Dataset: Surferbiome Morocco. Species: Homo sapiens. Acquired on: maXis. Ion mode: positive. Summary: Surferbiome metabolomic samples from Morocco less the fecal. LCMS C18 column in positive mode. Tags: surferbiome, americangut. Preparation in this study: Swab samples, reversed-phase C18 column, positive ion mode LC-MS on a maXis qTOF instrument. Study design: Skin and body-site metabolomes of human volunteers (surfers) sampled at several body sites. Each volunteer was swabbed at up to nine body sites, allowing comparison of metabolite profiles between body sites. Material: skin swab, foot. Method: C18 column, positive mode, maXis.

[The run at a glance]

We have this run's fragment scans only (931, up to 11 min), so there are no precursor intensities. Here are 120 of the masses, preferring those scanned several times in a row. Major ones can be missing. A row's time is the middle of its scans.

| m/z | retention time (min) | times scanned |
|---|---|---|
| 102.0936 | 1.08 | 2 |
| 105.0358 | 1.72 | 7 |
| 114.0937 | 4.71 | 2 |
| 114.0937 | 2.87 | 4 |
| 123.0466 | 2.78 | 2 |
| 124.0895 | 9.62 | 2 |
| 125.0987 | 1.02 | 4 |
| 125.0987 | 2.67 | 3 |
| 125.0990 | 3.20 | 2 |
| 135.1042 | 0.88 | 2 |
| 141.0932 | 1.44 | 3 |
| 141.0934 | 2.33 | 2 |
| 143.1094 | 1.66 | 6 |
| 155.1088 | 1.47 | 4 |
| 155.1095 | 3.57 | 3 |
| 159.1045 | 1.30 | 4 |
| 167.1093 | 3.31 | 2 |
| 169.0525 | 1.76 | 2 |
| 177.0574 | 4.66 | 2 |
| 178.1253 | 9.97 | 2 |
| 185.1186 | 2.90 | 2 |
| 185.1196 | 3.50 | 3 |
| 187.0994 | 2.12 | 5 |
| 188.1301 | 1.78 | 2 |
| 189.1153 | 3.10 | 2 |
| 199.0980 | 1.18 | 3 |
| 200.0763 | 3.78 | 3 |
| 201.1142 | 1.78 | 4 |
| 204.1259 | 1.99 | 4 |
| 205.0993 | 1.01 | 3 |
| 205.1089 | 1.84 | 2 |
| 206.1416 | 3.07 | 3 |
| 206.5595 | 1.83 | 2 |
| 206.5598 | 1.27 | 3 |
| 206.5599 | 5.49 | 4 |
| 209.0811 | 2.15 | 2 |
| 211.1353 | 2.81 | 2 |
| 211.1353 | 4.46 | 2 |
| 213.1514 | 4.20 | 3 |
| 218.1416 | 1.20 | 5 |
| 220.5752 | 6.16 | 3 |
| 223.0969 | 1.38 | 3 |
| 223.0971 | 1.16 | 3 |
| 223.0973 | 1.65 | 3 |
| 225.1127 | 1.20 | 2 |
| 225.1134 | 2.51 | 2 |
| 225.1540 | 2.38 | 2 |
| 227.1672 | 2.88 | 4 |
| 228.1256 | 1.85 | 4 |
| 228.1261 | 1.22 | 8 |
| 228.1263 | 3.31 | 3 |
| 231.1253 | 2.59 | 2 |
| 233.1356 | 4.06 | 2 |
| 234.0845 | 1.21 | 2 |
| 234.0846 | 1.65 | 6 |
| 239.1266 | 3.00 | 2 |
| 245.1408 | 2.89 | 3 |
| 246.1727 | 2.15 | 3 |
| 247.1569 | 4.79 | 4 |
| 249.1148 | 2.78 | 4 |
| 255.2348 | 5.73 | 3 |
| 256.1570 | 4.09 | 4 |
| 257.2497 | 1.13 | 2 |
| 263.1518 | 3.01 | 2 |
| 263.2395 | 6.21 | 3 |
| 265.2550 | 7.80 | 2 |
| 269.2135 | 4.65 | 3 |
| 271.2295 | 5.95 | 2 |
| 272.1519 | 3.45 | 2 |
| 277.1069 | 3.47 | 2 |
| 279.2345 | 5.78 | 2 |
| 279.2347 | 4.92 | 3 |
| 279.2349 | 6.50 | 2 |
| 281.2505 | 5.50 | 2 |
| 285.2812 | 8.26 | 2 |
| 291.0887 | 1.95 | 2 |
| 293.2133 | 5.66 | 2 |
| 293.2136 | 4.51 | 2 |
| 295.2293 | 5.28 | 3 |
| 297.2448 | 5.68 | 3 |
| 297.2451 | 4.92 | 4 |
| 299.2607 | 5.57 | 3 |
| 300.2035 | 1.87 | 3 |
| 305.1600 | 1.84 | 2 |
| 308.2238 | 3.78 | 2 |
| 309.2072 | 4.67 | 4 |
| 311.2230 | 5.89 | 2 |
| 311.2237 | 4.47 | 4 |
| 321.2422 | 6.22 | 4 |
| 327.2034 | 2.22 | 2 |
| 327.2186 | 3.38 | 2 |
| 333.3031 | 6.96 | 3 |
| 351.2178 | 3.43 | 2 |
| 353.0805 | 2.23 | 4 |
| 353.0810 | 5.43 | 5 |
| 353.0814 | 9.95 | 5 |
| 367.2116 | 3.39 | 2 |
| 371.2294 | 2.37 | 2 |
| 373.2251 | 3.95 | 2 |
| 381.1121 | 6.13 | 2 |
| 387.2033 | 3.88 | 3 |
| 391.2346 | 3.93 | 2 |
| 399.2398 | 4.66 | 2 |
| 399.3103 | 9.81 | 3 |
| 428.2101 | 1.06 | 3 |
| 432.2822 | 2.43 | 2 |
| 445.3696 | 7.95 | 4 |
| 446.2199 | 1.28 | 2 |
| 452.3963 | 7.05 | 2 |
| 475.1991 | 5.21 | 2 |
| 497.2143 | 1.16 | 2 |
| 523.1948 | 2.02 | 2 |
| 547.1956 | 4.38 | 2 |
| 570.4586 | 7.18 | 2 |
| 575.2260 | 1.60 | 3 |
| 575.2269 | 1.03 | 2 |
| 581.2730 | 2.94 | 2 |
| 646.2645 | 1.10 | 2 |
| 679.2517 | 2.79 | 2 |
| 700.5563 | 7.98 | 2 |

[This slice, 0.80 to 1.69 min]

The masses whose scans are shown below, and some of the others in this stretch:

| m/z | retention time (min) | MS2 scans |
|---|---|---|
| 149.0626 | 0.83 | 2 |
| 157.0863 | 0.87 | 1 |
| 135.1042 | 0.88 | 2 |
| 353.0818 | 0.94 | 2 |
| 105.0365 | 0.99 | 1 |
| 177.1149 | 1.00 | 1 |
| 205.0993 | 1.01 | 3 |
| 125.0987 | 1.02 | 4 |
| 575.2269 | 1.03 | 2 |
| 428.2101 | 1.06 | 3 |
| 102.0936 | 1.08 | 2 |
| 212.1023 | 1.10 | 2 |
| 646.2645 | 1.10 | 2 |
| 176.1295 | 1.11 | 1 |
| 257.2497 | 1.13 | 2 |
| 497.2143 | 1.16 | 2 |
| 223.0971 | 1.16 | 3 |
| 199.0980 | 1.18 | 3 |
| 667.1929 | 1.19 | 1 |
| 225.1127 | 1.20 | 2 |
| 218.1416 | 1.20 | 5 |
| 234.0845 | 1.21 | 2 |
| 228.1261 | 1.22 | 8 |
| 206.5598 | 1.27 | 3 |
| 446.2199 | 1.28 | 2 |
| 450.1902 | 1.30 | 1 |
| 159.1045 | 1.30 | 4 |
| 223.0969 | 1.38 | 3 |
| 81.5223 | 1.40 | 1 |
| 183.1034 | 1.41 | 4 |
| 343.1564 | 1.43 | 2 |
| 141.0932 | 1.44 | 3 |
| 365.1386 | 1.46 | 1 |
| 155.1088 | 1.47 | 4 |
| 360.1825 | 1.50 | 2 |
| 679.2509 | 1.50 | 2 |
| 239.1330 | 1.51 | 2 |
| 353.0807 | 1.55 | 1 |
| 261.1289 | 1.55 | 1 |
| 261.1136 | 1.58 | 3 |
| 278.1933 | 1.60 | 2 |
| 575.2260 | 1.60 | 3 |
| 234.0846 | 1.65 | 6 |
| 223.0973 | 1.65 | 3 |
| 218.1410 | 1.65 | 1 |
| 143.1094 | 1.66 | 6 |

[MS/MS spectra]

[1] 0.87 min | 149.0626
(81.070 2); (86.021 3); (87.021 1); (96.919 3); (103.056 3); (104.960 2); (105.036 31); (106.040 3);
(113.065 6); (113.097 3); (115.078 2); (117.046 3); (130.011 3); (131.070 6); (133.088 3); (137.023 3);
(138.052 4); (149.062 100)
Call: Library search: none. Formula: undetermined. Mass differences fit CH2O2 to 103.056.

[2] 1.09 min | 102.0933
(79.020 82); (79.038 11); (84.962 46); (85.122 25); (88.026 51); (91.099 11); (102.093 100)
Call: Tentative composition C5H12NO+. Much of the strong signal is not assigned to this ion.

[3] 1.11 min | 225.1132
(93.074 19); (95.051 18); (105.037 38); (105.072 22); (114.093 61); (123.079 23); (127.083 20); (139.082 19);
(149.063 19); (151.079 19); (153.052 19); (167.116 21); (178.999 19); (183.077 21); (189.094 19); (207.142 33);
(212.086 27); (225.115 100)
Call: Tentative composition C12H17O4+. This spectrum alone may not be enough to confirm it. Much of the strong signal is not assigned to this ion.

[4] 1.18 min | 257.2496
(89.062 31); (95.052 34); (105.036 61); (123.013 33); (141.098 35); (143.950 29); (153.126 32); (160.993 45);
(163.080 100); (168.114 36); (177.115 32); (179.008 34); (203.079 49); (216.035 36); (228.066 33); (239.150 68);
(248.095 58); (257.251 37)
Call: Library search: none. Formula: undetermined. Low-mass fragments fit 89.062 C4H9O2+.

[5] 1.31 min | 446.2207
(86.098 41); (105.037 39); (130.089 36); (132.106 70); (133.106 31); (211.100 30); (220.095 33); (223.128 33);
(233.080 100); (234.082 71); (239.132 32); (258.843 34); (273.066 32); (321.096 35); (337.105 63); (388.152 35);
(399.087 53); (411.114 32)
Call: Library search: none. Formula: undetermined. Low-mass fragments fit 130.089 C6H12NO2+, 86.098 C5H12N+.

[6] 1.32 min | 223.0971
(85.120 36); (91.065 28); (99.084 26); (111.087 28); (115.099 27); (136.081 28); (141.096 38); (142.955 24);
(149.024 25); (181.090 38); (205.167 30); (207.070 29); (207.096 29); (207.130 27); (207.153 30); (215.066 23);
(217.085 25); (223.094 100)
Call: Tentative composition C10H16NaO4+. This ion alone may not settle the call. Much of the strong signal is not assigned to this ion.

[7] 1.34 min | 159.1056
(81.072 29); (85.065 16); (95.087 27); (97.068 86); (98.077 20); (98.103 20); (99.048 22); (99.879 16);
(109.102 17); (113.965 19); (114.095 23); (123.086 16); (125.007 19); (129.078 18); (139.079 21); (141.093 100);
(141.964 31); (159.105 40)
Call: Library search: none. Formula: undetermined. Low-mass fragments fit 95.087 C7H11+.

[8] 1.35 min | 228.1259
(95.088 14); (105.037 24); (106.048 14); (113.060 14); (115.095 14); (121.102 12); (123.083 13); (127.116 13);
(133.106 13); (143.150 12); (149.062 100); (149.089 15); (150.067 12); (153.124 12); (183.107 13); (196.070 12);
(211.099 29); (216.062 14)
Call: The ion is C11H18NO4+. This scan alone may not settle the call.

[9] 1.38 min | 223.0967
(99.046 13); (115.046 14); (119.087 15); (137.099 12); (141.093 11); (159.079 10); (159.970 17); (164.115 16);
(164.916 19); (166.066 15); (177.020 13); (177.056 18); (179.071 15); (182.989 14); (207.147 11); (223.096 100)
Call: Tentative composition C10H16NaO4+. This ion alone may not settle the call.

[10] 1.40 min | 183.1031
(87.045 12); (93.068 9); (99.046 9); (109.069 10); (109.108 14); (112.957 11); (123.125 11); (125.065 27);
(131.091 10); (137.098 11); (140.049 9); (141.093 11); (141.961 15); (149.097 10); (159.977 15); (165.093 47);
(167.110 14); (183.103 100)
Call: The ion is C10H15O3+. Possibly formed in the source.

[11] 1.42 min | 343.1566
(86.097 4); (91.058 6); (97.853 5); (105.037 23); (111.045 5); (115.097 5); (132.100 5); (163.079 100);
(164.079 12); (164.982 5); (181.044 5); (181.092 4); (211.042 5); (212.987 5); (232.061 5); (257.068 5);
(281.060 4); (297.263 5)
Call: [M+H]+ of C20H22O5; best candidate, uncertain: Di(propylene glycol) dibenzoate, CC(COCC(C)OC(=O)c1ccccc1)OC(=O)c1ccccc1. (p = 0.63).
Peak formulas, by exact mass:
  111.045 C6H7O2+
  163.079 C10H11O2+
  211.042 C13H7O3+
Possible structures for C20H22O5 [M+H]+ (probability):
  Di(propylene glycol) dibenzoate, CC(COCC(C)OC(=O)c1ccccc1)OC(=O)c1ccccc1: 0.63
  2-(2-benzoyloxypropoxy)propyl benzoate, CC(COC(=O)c1ccccc1)OCC(C)OC(=O)c1ccccc1: 0.09
  3-(3-benzoyloxypropoxy)propyl benzoate, O=C(OCCCOCCCOC(=O)c1ccccc1)c1ccccc1: 0.05
  not listed: 0.23

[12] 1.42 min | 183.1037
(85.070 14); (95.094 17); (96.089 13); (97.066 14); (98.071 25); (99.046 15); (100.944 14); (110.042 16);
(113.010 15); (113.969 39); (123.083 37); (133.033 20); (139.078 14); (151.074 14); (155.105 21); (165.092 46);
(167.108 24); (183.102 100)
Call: Tentative composition C10H15O3+. Possibly formed in the source.

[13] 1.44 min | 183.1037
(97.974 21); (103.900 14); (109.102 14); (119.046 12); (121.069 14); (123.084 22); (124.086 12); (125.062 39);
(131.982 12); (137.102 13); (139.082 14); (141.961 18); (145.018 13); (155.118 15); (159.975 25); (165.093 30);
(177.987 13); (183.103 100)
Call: Tentative composition C10H15O3+. Possibly formed in the source.

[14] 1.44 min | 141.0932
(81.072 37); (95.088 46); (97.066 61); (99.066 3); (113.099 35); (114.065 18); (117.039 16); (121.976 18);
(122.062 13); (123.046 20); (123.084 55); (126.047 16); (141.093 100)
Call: The ion is C8H13O2+. This scan alone may not settle the call. (p = 0.97).
Peak formulas, by exact mass:
  81.072 C6H9+ (C2H4O2 lost)
  95.088 C7H11+ (CH2O2 lost)
  97.066 C6H9O+ (C2H4O lost)
  113.099 C7H13O+ (CO lost)
  141.093 precursor

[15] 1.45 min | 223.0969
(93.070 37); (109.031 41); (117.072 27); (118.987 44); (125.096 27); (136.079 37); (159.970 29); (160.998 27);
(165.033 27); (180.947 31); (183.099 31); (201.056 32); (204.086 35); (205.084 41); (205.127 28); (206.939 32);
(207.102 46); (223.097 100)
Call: Tentative composition C12H15O4+. This scan alone may not settle the call.

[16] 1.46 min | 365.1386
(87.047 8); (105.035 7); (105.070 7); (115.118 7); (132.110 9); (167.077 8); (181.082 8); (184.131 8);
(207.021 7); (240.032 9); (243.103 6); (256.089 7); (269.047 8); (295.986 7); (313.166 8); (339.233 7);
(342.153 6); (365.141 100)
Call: The ion is C20H22NaO5+. This ion alone may not settle the call.

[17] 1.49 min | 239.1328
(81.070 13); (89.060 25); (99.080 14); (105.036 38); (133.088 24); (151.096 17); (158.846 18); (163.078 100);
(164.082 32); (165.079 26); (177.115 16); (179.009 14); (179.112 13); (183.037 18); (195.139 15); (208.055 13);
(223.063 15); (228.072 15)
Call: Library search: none. Formula: undetermined. Mass differences fit C2H4O2 to 179.112. Low-mass fragments fit 89.060 C4H9O2+.

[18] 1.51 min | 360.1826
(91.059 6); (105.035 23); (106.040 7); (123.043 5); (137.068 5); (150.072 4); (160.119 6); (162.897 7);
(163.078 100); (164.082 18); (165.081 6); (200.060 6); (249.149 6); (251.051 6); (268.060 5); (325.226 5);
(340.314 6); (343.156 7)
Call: Tentative composition C20H26NO5+. (p = 0.87).
Peak formulas, by exact mass:
  105.035 C7H5O+
  163.078 C10H11O2+
  249.149 C15H21O3+
  343.156 C20H23O5+ (NH3 lost)

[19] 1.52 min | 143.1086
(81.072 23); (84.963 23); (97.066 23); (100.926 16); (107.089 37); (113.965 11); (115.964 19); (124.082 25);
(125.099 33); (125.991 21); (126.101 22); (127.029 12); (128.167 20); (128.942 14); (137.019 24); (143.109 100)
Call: Tentative composition C8H15O2+.

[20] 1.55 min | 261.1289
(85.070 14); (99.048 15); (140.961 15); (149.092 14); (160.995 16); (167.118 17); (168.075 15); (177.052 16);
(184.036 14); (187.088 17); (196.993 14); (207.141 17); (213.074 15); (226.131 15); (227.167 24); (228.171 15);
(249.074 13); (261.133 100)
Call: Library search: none. Formula: undetermined. Low-mass fragments fit 149.092 C5H13N2O3+.

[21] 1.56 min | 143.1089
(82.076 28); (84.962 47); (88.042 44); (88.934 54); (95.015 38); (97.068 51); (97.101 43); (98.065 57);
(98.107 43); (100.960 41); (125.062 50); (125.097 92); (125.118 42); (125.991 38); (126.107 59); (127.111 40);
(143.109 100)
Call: Tentative composition C8H15O2+. Much of the strong signal is not assigned to this ion.

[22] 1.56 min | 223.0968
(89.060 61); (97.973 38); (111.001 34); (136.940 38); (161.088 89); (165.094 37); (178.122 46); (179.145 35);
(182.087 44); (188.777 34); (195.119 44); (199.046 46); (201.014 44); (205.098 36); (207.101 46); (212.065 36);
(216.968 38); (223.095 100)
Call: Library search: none. Formula: undetermined. Low-mass fragments fit 89.060 C4H9O2+.

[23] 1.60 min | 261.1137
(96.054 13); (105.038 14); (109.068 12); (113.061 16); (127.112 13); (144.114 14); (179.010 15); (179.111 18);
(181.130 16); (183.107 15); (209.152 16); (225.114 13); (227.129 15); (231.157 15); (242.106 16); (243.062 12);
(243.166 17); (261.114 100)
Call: Tentative composition C13H18NaO4+. This ion alone may not settle the call. Much of the strong signal is not assigned to this ion.

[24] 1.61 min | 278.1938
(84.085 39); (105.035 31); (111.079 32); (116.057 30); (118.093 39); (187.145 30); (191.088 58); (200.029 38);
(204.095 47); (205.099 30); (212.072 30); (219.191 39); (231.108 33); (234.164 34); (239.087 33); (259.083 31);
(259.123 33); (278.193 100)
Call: Tentative composition C20H24N+. This scan alone may not settle the call. Much of the strong signal is not assigned to this ion.

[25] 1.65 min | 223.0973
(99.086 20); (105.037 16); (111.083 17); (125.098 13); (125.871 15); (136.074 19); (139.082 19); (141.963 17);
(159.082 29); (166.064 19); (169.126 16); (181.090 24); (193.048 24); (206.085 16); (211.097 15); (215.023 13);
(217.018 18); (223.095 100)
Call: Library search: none. Formula: undetermined. Mass differences fit CH2O2 + H2O to 159.082. Low-mass fragments fit 111.083 C7H11O+.

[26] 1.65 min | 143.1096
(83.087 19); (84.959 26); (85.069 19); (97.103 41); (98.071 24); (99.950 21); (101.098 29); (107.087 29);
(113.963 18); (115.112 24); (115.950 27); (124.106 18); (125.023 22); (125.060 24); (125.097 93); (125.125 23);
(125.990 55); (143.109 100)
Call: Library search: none. Formula: undetermined. Mass differences fit C2H2O to 101.098, C2H4O2 to 83.087. Low-mass fragments fit 101.098 C6H13O+, 97.103 C7H13+, 83.087 C6H11+.

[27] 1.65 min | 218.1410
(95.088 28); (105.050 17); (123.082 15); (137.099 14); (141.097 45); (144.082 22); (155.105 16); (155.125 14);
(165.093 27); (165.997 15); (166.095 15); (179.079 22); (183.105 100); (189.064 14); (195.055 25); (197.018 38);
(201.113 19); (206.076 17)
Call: Tentative composition C10H20NO4+. Much of the strong signal is not assigned to this ion.

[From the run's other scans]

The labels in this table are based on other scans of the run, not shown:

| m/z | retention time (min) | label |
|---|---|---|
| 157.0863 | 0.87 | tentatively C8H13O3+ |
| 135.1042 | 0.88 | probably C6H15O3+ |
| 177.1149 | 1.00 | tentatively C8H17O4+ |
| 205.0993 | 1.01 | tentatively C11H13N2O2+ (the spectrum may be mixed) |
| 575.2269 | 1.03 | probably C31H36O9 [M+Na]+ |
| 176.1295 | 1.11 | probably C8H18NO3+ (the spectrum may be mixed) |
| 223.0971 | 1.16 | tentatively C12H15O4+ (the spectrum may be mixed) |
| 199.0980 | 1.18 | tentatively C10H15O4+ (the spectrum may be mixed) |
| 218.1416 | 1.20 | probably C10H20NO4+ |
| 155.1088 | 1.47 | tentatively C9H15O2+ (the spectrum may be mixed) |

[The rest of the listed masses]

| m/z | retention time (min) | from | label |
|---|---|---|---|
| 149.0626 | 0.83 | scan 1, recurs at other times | no label (perhaps background, or a peak's tail) |
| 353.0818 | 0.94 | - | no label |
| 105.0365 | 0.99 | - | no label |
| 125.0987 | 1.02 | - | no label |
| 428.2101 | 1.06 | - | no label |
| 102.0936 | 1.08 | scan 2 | tentatively C5H12NO+ (the spectrum may be mixed) |
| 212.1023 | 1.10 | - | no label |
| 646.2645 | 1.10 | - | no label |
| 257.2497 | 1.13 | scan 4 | no label |
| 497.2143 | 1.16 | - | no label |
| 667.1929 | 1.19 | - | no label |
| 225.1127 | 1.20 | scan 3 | tentatively C12H17O4+ (the spectrum may be mixed) |
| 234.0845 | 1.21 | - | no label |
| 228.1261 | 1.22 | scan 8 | probably C11H18NO4+ |
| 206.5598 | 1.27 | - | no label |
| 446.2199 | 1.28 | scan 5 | no label |
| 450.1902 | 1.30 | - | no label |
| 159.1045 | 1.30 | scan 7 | no label |
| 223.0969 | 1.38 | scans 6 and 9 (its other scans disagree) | tentatively C10H16NaO4+ (the spectrum may be mixed) |
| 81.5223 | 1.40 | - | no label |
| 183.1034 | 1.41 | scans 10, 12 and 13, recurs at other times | probably C10H15O3+ (perhaps background, or a peak's tail) |
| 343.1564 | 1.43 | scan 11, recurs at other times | tentatively Di(propylene glycol) dibenzoate, C20H22O5 [M+H]+, usually a lab contaminant (perhaps background, or a peak's tail) |
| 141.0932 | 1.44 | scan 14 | probably C8H13O2+ |
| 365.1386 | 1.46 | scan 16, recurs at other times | probably C20H22NaO5+ (perhaps background, or a peak's tail) |
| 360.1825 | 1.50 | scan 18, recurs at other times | tentatively C20H26NO5+ (perhaps background, or a peak's tail) |
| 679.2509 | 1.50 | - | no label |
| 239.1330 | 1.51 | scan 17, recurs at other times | no label (perhaps background, or a peak's tail) |
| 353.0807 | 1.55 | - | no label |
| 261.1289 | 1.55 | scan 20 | no label |
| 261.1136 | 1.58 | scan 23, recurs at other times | tentatively C13H18NaO4+ (the spectrum may be mixed) (perhaps background, or a peak's tail) |
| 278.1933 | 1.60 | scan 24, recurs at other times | tentatively C20H24N+ (the spectrum may be mixed) (perhaps background, or a peak's tail) |
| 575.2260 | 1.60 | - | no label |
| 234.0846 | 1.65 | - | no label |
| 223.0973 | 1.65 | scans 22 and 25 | no label |
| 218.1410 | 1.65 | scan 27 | tentatively C10H20NO4+ (the spectrum may be mixed) |
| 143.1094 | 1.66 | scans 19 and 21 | tentatively C8H15O2+ |